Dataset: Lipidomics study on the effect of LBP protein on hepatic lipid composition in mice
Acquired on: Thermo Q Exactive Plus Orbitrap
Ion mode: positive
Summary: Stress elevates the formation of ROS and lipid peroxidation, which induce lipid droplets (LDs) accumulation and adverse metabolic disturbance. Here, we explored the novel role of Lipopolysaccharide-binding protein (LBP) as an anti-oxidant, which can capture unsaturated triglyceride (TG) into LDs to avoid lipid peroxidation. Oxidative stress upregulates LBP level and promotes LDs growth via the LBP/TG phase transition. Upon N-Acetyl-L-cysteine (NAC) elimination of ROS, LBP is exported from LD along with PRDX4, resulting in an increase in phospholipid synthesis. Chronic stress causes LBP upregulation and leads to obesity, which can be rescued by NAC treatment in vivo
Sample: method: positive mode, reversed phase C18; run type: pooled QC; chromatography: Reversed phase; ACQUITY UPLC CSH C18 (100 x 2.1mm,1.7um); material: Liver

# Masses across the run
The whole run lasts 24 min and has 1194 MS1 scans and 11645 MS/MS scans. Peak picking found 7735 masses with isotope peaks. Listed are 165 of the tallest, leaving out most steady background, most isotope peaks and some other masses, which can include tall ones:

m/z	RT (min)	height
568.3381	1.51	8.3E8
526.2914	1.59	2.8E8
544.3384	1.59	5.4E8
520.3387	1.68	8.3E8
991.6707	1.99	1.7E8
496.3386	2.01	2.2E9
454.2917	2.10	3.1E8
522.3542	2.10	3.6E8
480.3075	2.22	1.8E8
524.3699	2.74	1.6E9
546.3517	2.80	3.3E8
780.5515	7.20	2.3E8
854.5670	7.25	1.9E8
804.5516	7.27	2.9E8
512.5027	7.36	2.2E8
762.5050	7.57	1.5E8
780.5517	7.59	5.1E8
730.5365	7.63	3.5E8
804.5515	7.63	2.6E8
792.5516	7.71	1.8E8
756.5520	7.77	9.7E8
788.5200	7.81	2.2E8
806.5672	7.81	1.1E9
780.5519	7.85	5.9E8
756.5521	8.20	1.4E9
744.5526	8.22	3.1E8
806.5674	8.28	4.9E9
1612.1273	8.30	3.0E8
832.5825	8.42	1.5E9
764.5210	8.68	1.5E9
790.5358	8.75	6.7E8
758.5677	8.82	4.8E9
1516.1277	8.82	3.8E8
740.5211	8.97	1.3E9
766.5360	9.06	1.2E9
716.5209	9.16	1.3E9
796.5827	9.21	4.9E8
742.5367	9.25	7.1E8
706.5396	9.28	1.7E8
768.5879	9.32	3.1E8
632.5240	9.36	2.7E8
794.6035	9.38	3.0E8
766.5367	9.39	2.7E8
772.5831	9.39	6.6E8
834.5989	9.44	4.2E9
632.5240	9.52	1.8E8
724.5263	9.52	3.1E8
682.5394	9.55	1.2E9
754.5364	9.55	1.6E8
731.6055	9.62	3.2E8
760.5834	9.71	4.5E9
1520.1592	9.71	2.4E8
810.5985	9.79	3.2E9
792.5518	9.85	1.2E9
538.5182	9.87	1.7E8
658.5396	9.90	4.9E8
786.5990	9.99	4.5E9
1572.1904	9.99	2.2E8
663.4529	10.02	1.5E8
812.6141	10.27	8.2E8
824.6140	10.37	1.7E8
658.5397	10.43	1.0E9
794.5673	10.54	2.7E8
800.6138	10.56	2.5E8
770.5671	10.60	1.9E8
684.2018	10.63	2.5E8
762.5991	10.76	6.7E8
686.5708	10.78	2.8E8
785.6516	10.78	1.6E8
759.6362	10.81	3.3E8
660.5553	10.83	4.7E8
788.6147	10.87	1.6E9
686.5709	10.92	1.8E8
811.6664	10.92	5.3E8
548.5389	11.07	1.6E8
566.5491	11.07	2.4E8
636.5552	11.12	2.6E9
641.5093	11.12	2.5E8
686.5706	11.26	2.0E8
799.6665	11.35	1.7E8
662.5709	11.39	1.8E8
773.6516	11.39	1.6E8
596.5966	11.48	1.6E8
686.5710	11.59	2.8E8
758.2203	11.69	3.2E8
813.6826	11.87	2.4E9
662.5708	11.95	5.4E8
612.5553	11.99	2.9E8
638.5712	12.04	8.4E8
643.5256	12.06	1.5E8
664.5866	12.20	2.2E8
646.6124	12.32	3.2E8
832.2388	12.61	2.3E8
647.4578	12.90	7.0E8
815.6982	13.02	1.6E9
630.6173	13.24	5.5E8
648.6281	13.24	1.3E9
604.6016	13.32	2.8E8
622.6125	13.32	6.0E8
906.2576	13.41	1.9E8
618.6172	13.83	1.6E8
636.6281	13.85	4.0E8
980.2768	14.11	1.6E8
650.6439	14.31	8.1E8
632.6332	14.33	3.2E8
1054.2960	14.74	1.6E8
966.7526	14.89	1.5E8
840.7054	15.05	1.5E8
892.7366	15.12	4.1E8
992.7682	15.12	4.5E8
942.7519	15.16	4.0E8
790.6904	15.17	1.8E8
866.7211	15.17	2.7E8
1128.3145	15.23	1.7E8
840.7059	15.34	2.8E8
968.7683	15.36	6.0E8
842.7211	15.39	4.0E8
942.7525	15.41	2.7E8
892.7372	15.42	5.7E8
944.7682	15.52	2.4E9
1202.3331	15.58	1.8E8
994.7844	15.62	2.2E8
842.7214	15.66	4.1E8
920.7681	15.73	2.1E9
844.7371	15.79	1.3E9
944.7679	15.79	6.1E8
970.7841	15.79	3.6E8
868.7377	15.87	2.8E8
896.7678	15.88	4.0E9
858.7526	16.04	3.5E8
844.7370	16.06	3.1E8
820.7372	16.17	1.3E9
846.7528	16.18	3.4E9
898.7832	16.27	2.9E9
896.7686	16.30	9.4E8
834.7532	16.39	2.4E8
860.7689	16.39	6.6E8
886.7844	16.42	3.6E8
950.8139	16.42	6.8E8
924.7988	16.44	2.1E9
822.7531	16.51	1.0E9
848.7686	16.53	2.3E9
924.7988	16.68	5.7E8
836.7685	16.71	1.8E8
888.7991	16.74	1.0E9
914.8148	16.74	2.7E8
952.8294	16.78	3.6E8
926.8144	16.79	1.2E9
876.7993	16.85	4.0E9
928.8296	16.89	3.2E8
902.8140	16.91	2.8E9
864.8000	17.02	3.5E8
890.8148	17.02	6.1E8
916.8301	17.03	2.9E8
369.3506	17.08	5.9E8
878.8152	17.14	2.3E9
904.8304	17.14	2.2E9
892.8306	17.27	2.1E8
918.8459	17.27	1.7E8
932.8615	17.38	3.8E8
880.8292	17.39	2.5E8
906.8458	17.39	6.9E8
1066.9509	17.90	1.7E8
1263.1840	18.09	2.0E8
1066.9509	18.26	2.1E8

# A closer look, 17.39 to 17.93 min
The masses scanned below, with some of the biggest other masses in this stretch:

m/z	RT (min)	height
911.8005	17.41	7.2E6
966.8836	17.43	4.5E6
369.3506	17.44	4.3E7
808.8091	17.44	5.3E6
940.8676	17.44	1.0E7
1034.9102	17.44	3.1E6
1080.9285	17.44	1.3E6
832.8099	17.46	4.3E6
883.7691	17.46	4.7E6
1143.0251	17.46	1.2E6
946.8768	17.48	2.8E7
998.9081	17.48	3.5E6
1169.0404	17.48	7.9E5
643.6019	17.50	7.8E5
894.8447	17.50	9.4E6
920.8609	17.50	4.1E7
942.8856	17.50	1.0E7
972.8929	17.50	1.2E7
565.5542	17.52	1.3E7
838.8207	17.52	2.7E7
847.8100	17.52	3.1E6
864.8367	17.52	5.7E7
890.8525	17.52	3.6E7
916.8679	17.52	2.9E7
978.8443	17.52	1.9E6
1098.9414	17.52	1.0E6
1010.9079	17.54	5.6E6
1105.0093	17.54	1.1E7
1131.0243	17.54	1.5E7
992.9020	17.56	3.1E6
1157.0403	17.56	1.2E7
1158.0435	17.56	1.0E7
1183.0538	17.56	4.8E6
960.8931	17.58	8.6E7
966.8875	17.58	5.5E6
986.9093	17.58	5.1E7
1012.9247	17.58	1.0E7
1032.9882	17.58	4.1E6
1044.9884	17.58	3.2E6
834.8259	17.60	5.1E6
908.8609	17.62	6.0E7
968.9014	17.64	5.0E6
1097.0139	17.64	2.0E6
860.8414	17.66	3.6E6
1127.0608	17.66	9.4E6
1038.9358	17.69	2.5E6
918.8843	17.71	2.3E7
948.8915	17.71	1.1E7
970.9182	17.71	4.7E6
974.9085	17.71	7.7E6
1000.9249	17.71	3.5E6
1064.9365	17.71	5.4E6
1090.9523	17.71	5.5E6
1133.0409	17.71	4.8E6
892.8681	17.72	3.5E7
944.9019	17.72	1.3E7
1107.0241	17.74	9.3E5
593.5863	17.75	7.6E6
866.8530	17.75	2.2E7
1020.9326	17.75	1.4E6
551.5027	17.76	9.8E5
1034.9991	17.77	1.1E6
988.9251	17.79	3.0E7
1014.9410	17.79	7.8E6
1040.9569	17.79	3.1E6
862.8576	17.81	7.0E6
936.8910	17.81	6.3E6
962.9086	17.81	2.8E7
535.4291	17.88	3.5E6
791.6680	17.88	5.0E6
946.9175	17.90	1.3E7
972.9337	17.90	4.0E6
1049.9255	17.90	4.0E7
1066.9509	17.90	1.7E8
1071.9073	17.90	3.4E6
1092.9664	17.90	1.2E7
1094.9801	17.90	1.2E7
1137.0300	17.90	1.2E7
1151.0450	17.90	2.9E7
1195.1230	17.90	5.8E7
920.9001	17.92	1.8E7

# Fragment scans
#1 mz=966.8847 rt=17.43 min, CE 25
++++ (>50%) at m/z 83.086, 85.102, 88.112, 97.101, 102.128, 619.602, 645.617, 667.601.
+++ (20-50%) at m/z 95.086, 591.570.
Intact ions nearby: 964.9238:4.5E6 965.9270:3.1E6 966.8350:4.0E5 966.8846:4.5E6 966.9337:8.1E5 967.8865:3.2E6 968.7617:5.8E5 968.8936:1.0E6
Ion formula probably C63H116NO5+. This ion alone may not settle the call.
Peaks:
  667.601 C45H79O3+
  645.617 C43H81O3+
  619.602 C41H79O3+
  591.570 C39H75O3+
  102.128 C6H16N+
  97.101 C7H13+
  95.086 C7H11+
  88.112 C5H14N+
  85.102 C6H13+
  83.086 C6H11+

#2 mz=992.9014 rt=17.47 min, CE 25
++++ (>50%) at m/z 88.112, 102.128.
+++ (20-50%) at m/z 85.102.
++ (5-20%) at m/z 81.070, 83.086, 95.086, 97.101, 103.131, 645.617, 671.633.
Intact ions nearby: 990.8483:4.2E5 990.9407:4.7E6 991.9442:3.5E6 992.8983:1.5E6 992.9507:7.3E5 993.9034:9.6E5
Ion formula probably C65H118NO5+. This ion alone may not settle the call.
Peaks:
  671.633 C45H83O3+
  645.617 C43H81O3+
  102.128 C6H16N+
  97.101 C7H13+
  95.086 C7H11+
  88.112 C5H14N+
  85.102 C6H13+
  83.086 C6H11+
  81.070 C6H9+

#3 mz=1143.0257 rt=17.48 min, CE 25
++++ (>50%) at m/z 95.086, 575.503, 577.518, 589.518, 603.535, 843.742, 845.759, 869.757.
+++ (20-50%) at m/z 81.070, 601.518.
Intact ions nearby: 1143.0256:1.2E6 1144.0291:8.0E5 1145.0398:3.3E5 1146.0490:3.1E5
Small ions: 95.086 C7H11+, 81.070 C6H9+. No confident formula. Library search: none.

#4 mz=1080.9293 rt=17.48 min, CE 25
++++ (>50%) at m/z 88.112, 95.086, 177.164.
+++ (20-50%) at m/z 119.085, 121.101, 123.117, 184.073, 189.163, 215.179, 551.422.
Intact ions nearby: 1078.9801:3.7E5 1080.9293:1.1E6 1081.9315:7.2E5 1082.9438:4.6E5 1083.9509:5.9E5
Small ions: 123.117 C9H15+, 121.101 C9H13+, 119.085 C9H11+, 95.086 C7H11+, 88.112 C5H14N+. No confident formula. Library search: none.

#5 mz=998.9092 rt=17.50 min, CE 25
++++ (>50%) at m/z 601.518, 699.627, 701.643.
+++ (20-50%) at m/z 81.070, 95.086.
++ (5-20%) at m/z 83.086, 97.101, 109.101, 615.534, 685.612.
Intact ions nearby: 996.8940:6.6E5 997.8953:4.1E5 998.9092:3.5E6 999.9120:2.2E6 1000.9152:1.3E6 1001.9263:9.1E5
The ion is C64H120NO6+. Class: Glycerolipids.
Peaks:
  701.643 C46H85O4+
  699.627 C46H83O4+
  685.612 C45H81O4+
  615.534 C40H71O4+
  601.518 C39H69O4+
  109.101 C8H13+
  97.101 C7H13+
  95.086 C7H11+
  83.086 C6H11+
  81.070 C6H9+

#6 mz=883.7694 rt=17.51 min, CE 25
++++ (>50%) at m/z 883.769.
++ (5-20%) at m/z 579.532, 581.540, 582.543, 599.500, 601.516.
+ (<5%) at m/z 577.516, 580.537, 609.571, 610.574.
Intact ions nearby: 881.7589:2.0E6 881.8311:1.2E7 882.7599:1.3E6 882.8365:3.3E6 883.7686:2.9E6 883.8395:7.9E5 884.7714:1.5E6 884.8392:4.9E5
Ion formula probably C55H104NaO6+. Class: Glycerolipids.
Peaks:
  883.769 C55H104NaO6+ precursor
  601.516 C37H70NaO4+
  599.500 C37H68NaO4+
  579.532 C35H72NaO4+
  577.516 C35H70NaO4+

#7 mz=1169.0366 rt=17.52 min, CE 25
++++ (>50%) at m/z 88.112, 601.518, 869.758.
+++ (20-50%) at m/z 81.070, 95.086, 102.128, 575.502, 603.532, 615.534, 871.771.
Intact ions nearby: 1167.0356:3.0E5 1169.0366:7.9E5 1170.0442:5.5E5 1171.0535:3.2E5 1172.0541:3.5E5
Small ions: 102.128 C6H16N+, 95.086 C7H11+, 88.112 C5H14N+, 81.070 C6H9+. No confident formula. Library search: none.

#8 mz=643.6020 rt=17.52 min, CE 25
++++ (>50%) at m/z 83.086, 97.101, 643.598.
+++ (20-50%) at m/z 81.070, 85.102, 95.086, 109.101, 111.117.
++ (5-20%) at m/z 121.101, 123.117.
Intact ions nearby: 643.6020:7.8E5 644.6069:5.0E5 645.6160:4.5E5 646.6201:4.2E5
Ranked ion formulas (unconfirmed): C43H79O3+ 0.85. The first would be C43H78O3 as [M+H]+. Assuming C43H79O3+: assigned product ions: 123.117 C9H15+, 121.101 C9H13+, 111.117 C8H15+, 109.101 C8H13+, 97.101 C7H13+, 95.086 C7H11+, 85.102 C6H13+, 83.086 C6H11+, 81.070 C6H9+. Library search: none.

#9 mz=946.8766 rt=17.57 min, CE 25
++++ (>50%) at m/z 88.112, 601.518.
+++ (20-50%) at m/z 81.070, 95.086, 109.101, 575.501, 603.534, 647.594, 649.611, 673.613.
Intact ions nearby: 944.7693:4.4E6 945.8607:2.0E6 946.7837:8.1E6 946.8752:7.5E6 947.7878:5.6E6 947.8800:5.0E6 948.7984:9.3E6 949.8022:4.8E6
The ion is C60H116NO6+. Class: Glycerolipids. A better scan would help confirm this. The spectrum may be mixed.
Peaks:
  673.613 C44H81O4+
  603.534 C39H71O4+
  109.101 C8H13+
  95.086 C7H11+
  81.070 C6H9+

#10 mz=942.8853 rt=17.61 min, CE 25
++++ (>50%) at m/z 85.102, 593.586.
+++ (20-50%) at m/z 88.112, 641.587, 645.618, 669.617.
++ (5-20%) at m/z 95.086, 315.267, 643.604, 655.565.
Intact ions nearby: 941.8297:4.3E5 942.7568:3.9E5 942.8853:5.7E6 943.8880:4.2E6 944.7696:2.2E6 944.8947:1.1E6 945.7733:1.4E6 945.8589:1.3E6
Ion formula probably C61H116NO5+. This ion alone may not settle the call.
Peaks:
  669.617 C45H81O3+
  645.618 C43H81O3+
  643.604 C43H79O3+
  641.587 C43H77O3+
  593.586 C39H77O3+
  95.086 C7H11+
  88.112 C5H14N+
  85.102 C6H13+

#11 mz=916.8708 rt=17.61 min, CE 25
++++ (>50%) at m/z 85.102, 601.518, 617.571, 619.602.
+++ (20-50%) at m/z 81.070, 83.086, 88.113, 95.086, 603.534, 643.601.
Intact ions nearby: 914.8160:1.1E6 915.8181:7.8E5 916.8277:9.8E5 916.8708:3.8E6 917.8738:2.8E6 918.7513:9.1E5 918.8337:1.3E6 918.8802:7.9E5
Ion formula probably C59H114NO5+. Class: Glycerolipids. A better scan would help confirm this.
Peaks:
  643.601 C43H79O3+
  619.602 C41H79O3+
  603.534 C39H71O4+
  95.086 C7H11+
  85.102 C6H13+
  83.086 C6H11+
  81.070 C6H9+

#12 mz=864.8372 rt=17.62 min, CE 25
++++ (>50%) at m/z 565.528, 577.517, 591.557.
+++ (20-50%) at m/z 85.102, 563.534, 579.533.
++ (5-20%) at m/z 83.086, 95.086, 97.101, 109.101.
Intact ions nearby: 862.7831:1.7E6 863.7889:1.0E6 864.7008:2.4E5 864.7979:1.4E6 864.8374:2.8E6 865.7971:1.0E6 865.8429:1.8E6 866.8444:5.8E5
The ion is C55H110NO5+. Class: Glycerolipids. A better scan would help confirm this.
Peaks:
  109.101 C8H13+
  97.101 C7H13+
  95.086 C7H11+
  85.102 C6H13+
  83.086 C6H11+

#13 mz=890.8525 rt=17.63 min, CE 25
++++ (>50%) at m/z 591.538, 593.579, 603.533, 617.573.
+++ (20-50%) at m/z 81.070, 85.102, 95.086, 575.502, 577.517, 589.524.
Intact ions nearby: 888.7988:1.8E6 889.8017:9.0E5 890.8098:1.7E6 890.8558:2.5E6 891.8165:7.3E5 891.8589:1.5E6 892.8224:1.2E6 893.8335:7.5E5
The ion is C57H112NO5+. A better scan would help confirm this.

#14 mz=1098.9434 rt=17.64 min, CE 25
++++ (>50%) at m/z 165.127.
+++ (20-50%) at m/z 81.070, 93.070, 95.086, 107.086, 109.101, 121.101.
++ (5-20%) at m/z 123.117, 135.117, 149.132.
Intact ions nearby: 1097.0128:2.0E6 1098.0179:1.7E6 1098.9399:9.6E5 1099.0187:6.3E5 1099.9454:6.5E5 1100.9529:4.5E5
Small ions: 149.132 C11H17+, 135.117 C10H15+, 123.117 C9H15+, 121.101 C9H13+, 109.101 C8H13+, 107.086 C8H11+, 95.086 C7H11+, 93.070 C7H9+, 81.070 C6H9+. No confident formula. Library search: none.

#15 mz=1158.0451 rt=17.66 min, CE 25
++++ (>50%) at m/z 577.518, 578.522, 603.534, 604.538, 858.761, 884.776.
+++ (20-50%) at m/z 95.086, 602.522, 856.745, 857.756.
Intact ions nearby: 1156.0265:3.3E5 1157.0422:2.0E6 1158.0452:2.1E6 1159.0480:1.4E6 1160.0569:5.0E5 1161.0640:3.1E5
Ion formula probably C73H138NO8+. What was isolated is the M+1 isotope of that ion.

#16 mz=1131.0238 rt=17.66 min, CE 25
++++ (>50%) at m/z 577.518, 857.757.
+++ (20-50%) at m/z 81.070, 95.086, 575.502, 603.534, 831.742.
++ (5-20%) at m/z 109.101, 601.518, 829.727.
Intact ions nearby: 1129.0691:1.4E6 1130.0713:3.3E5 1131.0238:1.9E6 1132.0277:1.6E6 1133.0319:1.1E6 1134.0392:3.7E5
Ion formula probably C71H136NO8+.
Peaks:
  857.757 C55H101O6+
  831.742 C53H99O6+
  829.727 C53H97O6+
  109.101 C8H13+
  95.086 C7H11+
  81.070 C6H9+

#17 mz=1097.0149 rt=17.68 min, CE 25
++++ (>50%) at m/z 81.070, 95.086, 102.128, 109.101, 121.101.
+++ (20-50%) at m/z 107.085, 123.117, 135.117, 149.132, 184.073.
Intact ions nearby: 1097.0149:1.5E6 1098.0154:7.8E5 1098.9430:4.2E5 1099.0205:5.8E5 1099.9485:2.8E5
Small ions: 149.132 C11H17+, 135.117 C10H15+, 123.117 C9H15+, 121.101 C9H13+, 109.101 C8H13+, 107.085 C8H11+, 102.128 C6H16N+, 95.086 C7H11+, 81.070 C6H9+. No confident formula. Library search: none.

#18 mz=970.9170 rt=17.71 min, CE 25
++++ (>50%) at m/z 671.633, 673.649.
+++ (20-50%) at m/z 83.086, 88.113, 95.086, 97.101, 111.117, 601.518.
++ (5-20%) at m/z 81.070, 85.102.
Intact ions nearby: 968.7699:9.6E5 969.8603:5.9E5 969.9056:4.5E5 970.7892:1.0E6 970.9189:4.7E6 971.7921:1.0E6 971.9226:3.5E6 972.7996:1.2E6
Formula only (level 4): ion C63H120NO5+; adduct uncertain.
Peaks:
  673.649 C45H85O3+
  671.633 C45H83O3+
  601.518 C39H69O4+
  111.117 C8H15+
  97.101 C7H13+
  95.086 C7H11+
  88.113 C5H14N+
  85.102 C6H13+
  83.086 C6H11+
  81.070 C6H9+

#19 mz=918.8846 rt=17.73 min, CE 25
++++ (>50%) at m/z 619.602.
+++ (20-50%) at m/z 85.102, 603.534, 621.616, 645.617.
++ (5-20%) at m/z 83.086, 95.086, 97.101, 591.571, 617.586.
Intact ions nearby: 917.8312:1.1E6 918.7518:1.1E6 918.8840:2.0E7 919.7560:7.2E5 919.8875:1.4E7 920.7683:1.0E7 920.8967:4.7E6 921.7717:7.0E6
The ion is C59H116NO5+. Class: Glycerolipids.
Peaks:
  645.617 C43H81O3+
  621.616 C41H81O3+
  619.602 C41H79O3+
  617.586 C41H77O3+
  591.571 C39H75O3+
  97.101 C7H13+
  95.086 C7H11+
  85.102 C6H13+
  83.086 C6H11+

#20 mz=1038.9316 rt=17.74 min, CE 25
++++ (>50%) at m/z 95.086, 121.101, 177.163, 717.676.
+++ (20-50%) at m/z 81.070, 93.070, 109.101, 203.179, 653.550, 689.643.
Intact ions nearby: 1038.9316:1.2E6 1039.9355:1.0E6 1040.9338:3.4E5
Small ions: 121.101 C9H13+, 109.101 C8H13+, 95.086 C7H11+, 93.070 C7H9+, 81.070 C6H9+. No confident formula. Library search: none.

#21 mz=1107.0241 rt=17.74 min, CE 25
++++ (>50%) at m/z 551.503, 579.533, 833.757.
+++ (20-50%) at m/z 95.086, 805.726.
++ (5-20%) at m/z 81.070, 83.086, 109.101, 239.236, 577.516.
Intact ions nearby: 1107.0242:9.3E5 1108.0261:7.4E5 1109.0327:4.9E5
Likely CCCCCCCCCCCCCCCC(=O)OCC(COC(=O)CCCCCC(CCCCCCCCCCC)OC(=O)CCCCCCCCCCCCCCC)OC(=O)CCCCCCCCCCCCCCC or a close isomer (C69H132O8, [M+NH4]+). Class: Glycerolipids.
Peaks:
  833.757 C53H101O6+
  805.726 C51H97O6+
  109.101 C8H13+
  95.086 C7H11+
  83.086 C6H11+
  81.070 C6H9+

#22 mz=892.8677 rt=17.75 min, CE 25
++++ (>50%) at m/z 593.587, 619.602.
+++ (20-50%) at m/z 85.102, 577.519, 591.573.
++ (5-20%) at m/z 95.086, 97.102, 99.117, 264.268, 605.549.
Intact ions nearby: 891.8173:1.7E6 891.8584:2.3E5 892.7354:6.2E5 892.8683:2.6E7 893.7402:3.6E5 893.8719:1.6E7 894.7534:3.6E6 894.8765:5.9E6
Level 3: C57H110O5 | [M+NH4]+ | TG O-54:1 or isomer. Sum composition; the individual chains are not resolved. (ether triacylglycerol).
Peaks:
  619.602 C41H79O3+
  593.587 C39H77O3+
  99.117 C7H15+
  97.102 C7H13+
  95.086 C7H11+
  85.102 C6H13+

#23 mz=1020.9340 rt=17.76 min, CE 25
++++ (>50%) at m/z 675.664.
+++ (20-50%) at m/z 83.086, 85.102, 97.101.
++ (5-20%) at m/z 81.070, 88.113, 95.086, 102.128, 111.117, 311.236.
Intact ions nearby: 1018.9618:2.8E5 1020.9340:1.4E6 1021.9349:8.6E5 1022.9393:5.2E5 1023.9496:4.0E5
Small ions: 111.117 C8H15+, 102.128 C6H16N+, 97.101 C7H13+, 95.086 C7H11+, 88.113 C5H14N+, 85.102 C6H13+, 83.086 C6H11+, 81.070 C6H9+. No confident formula. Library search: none.

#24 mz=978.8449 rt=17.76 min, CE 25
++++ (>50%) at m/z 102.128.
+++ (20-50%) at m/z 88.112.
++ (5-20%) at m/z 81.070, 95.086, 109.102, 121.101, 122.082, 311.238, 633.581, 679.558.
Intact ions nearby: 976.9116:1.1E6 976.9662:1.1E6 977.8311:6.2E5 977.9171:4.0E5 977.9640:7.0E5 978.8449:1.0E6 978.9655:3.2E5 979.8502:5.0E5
Small ions: 122.082 C4H12NO3+, 121.101 C9H13+, 109.102 C8H13+, 102.128 C6H16N+, 95.086 C7H11+, 88.112 C5H14N+, 81.070 C6H9+. No confident formula. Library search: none.

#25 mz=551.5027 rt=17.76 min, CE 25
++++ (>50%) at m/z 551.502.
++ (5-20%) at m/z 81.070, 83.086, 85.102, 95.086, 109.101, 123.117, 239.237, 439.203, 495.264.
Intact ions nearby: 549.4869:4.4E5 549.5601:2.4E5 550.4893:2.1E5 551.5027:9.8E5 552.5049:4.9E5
The ion is C35H67O4+. Class: Glycerolipids.
Peaks:
  551.502 C35H67O4+ precursor
  239.237 C16H31O+
  123.117 C9H15+
  109.101 C8H13+
  95.086 C7H11+
  85.102 C6H13+
  83.086 C6H11+
  81.070 C6H9+

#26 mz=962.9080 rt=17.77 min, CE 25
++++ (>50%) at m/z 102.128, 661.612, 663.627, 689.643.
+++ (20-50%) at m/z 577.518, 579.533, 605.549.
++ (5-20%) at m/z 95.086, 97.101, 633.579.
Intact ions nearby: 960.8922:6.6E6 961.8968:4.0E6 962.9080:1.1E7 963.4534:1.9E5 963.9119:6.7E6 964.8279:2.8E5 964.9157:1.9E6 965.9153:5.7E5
The ion is C61H120NO6+. Class: Glycerolipids.
Peaks:
  689.643 C45H85O4+
  663.627 C43H83O4+
  661.612 C43H81O4+
  605.549 C39H73O4+
  577.518 C37H69O4+
  97.101 C7H13+
  95.086 C7H11+

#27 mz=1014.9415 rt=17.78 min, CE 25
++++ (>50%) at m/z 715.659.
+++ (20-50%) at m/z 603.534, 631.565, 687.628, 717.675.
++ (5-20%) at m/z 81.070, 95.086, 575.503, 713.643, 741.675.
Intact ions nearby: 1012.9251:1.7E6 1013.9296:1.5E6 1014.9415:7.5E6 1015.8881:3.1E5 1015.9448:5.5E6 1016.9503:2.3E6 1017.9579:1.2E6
Level 3: TG 62:3 | C65H120O6 | [M+NH4]+. Sum composition; the individual chains are not resolved.
Peaks:
  741.675 C49H89O4+
  717.675 C47H89O4+
  715.659 C47H87O4+
  713.643 C47H85O4+
  687.628 C45H83O4+
  631.565 C41H75O4+
  603.534 C39H71O4+
  575.503 C37H67O4+
  95.086 C7H11+
  81.070 C6H9+

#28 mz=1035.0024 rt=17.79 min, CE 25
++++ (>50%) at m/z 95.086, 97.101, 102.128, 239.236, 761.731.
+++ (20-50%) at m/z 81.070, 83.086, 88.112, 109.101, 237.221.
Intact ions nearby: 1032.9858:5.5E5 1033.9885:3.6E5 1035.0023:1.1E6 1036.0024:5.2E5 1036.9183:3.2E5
Ion formula probably C66H132NO6+.
Peaks:
  239.236 C16H31O+
  237.221 C16H29O+
  109.101 C8H13+
  97.101 C7H13+
  95.086 C7H11+
  83.086 C6H11+
  81.070 C6H9+

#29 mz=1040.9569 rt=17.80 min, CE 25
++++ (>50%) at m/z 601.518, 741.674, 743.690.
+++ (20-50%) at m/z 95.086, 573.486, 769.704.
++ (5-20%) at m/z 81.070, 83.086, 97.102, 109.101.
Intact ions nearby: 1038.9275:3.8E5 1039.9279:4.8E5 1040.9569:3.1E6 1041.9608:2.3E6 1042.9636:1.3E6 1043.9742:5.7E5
Ion formula probably C67H126NO6+.
Peaks:
  743.690 C49H91O4+
  741.674 C49H89O4+
  601.518 C39H69O4+
  573.486 C37H65O4+
  109.101 C8H13+
  97.102 C7H13+
  95.086 C7H11+
  83.086 C6H11+
  81.070 C6H9+

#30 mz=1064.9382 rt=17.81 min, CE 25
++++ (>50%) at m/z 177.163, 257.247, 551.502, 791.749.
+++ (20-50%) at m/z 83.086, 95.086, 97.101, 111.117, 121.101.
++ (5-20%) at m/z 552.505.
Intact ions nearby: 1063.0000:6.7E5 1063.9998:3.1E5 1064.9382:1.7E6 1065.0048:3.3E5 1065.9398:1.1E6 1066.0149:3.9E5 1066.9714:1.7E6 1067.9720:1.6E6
Small ions: 121.101 C9H13+, 111.117 C8H15+, 97.101 C7H13+, 95.086 C7H11+, 83.086 C6H11+. No confident formula. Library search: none.

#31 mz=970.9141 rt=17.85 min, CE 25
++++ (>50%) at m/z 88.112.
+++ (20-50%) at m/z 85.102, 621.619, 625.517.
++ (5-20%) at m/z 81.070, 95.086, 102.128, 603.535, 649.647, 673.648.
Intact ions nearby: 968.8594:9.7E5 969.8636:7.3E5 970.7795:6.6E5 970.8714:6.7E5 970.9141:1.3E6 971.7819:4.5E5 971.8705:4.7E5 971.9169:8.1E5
Ion formula probably C63H120NO5+. This ion alone may not settle the call. The spectrum may be mixed.
Peaks:
  673.648 C45H85O3+
  621.619 C41H81O3+
  603.535 C39H71O4+
  102.128 C6H16N+
  95.086 C7H11+
  88.112 C5H14N+
  85.102 C6H13+
  81.070 C6H9+

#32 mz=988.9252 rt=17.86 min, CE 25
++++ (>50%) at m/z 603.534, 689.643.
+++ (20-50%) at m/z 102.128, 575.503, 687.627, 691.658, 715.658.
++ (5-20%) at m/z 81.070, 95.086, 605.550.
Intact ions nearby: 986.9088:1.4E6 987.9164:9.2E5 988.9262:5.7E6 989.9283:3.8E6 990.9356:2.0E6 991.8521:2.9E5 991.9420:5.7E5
The ion is C63H122NO6+. Class: Glycerolipids.
Peaks:
  715.658 C47H87O4+
  691.658 C45H87O4+
  689.643 C45H85O4+
  687.627 C45H83O4+
  605.550 C39H73O4+
  603.534 C39H71O4+
  575.503 C37H67O4+
  95.086 C7H11+
  81.070 C6H9+

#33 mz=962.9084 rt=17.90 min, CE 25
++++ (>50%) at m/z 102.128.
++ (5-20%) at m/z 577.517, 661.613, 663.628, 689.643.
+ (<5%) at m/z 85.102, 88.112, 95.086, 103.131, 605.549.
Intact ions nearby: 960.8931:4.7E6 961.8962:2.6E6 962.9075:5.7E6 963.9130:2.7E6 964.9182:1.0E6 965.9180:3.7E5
Ion formula probably C61H120NO6+.
Peaks:
  689.643 C45H85O4+
  663.628 C43H83O4+
  661.613 C43H81O4+
  577.517 C37H69O4+

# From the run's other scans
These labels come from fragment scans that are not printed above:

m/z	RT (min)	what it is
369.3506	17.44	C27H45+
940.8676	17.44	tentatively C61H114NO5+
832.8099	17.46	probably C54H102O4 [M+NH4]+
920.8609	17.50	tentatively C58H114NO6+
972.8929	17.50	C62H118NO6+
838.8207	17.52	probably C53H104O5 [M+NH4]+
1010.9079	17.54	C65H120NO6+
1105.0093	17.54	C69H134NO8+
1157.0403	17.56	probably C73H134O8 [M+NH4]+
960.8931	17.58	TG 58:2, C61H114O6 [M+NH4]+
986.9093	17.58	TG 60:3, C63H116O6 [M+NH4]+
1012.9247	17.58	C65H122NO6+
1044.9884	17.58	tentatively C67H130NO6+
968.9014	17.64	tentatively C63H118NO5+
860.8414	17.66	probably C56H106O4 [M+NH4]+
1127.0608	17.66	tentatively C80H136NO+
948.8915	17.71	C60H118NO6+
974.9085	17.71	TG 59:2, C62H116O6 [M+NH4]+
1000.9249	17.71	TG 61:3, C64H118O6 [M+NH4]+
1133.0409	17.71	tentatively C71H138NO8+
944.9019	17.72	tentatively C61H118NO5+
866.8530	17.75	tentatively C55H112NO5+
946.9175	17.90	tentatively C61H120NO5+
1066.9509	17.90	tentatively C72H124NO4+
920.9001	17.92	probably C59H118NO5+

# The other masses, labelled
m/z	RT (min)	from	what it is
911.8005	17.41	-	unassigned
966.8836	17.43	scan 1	tentatively C63H116NO5+
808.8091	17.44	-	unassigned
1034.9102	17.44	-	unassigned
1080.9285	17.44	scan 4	unassigned
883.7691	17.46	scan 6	tentatively C55H104NaO6+
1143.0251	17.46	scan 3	unassigned
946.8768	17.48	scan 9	probably C60H116NO6+ (the spectrum may be mixed)
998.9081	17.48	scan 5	C64H120NO6+
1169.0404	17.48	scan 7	unassigned
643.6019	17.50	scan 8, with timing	probably an in-source fragment of the molecule that gives 916.8679 (tentatively C59H114NO5+)
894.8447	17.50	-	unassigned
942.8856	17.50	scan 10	tentatively C61H116NO5+
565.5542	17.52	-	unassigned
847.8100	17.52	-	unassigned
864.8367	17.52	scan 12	probably C55H110NO5+
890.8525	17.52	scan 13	probably C57H112NO5+
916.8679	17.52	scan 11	tentatively C59H114NO5+
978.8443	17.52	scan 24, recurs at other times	unassigned (perhaps background, or a peak's tail)
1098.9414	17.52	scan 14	unassigned
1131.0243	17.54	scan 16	tentatively C71H136NO8+
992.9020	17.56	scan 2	tentatively C65H118NO5+
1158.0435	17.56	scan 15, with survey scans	probably an isotope peak of 1157.0403
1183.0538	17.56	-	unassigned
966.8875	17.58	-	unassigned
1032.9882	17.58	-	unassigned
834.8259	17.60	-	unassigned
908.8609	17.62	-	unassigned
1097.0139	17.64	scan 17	unassigned
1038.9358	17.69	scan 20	unassigned
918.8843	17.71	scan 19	C59H116NO5+
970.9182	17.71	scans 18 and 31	C63H120NO5+
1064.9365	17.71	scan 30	unassigned
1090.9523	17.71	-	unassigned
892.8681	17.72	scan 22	tentatively TG O-54:1 or an isomer, C57H110O5 [M+NH4]+
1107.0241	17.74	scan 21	likely CCCCCCCCCCCCCCCC(=O)OCC(COC(=O)CCCCCC(CCCCCCCCCCC)OC(=O)CCCCCCCCCCCCCCC)OC(=O)CCCCCCCCCCCCCCC or an isomer, C69H132O8 [M+NH4]+
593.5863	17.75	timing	probably an in-source fragment of the molecule that gives 892.8681 (tentatively TG O-54:1 or an isomer)
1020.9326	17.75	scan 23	unassigned
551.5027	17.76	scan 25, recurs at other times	C35H67O4+ (perhaps background, or a peak's tail)
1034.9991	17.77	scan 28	tentatively C66H132NO6+
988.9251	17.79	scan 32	C63H122NO6+
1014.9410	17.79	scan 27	TG 62:3, C65H120O6 [M+NH4]+
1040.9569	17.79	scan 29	tentatively C67H126NO6+
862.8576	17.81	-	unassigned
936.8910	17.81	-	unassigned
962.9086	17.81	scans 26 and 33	C61H120NO6+
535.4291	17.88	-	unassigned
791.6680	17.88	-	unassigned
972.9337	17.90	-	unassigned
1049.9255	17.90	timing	probably [M+H]+ of the molecule that gives 1066.9509 (tentatively C72H120O4)
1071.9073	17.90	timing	probably [M+Na]+ of the molecule that gives 1066.9509 (tentatively C72H120O4)
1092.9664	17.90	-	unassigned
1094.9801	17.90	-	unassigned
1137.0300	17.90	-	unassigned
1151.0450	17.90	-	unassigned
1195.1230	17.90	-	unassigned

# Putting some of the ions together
- At 17.72 min, 2 masses probably come from one molecule, tentatively TG O-54:1 or an isomer (C57H110O5): 892.8681 [M+NH4]+ and 593.5863 fragment.
- At 17.90 min, 3 masses probably come from one molecule, C72H120O4: 1066.9509 [M+NH4]+, 1049.9255 [M+H]+ and 1071.9073 [M+Na]+.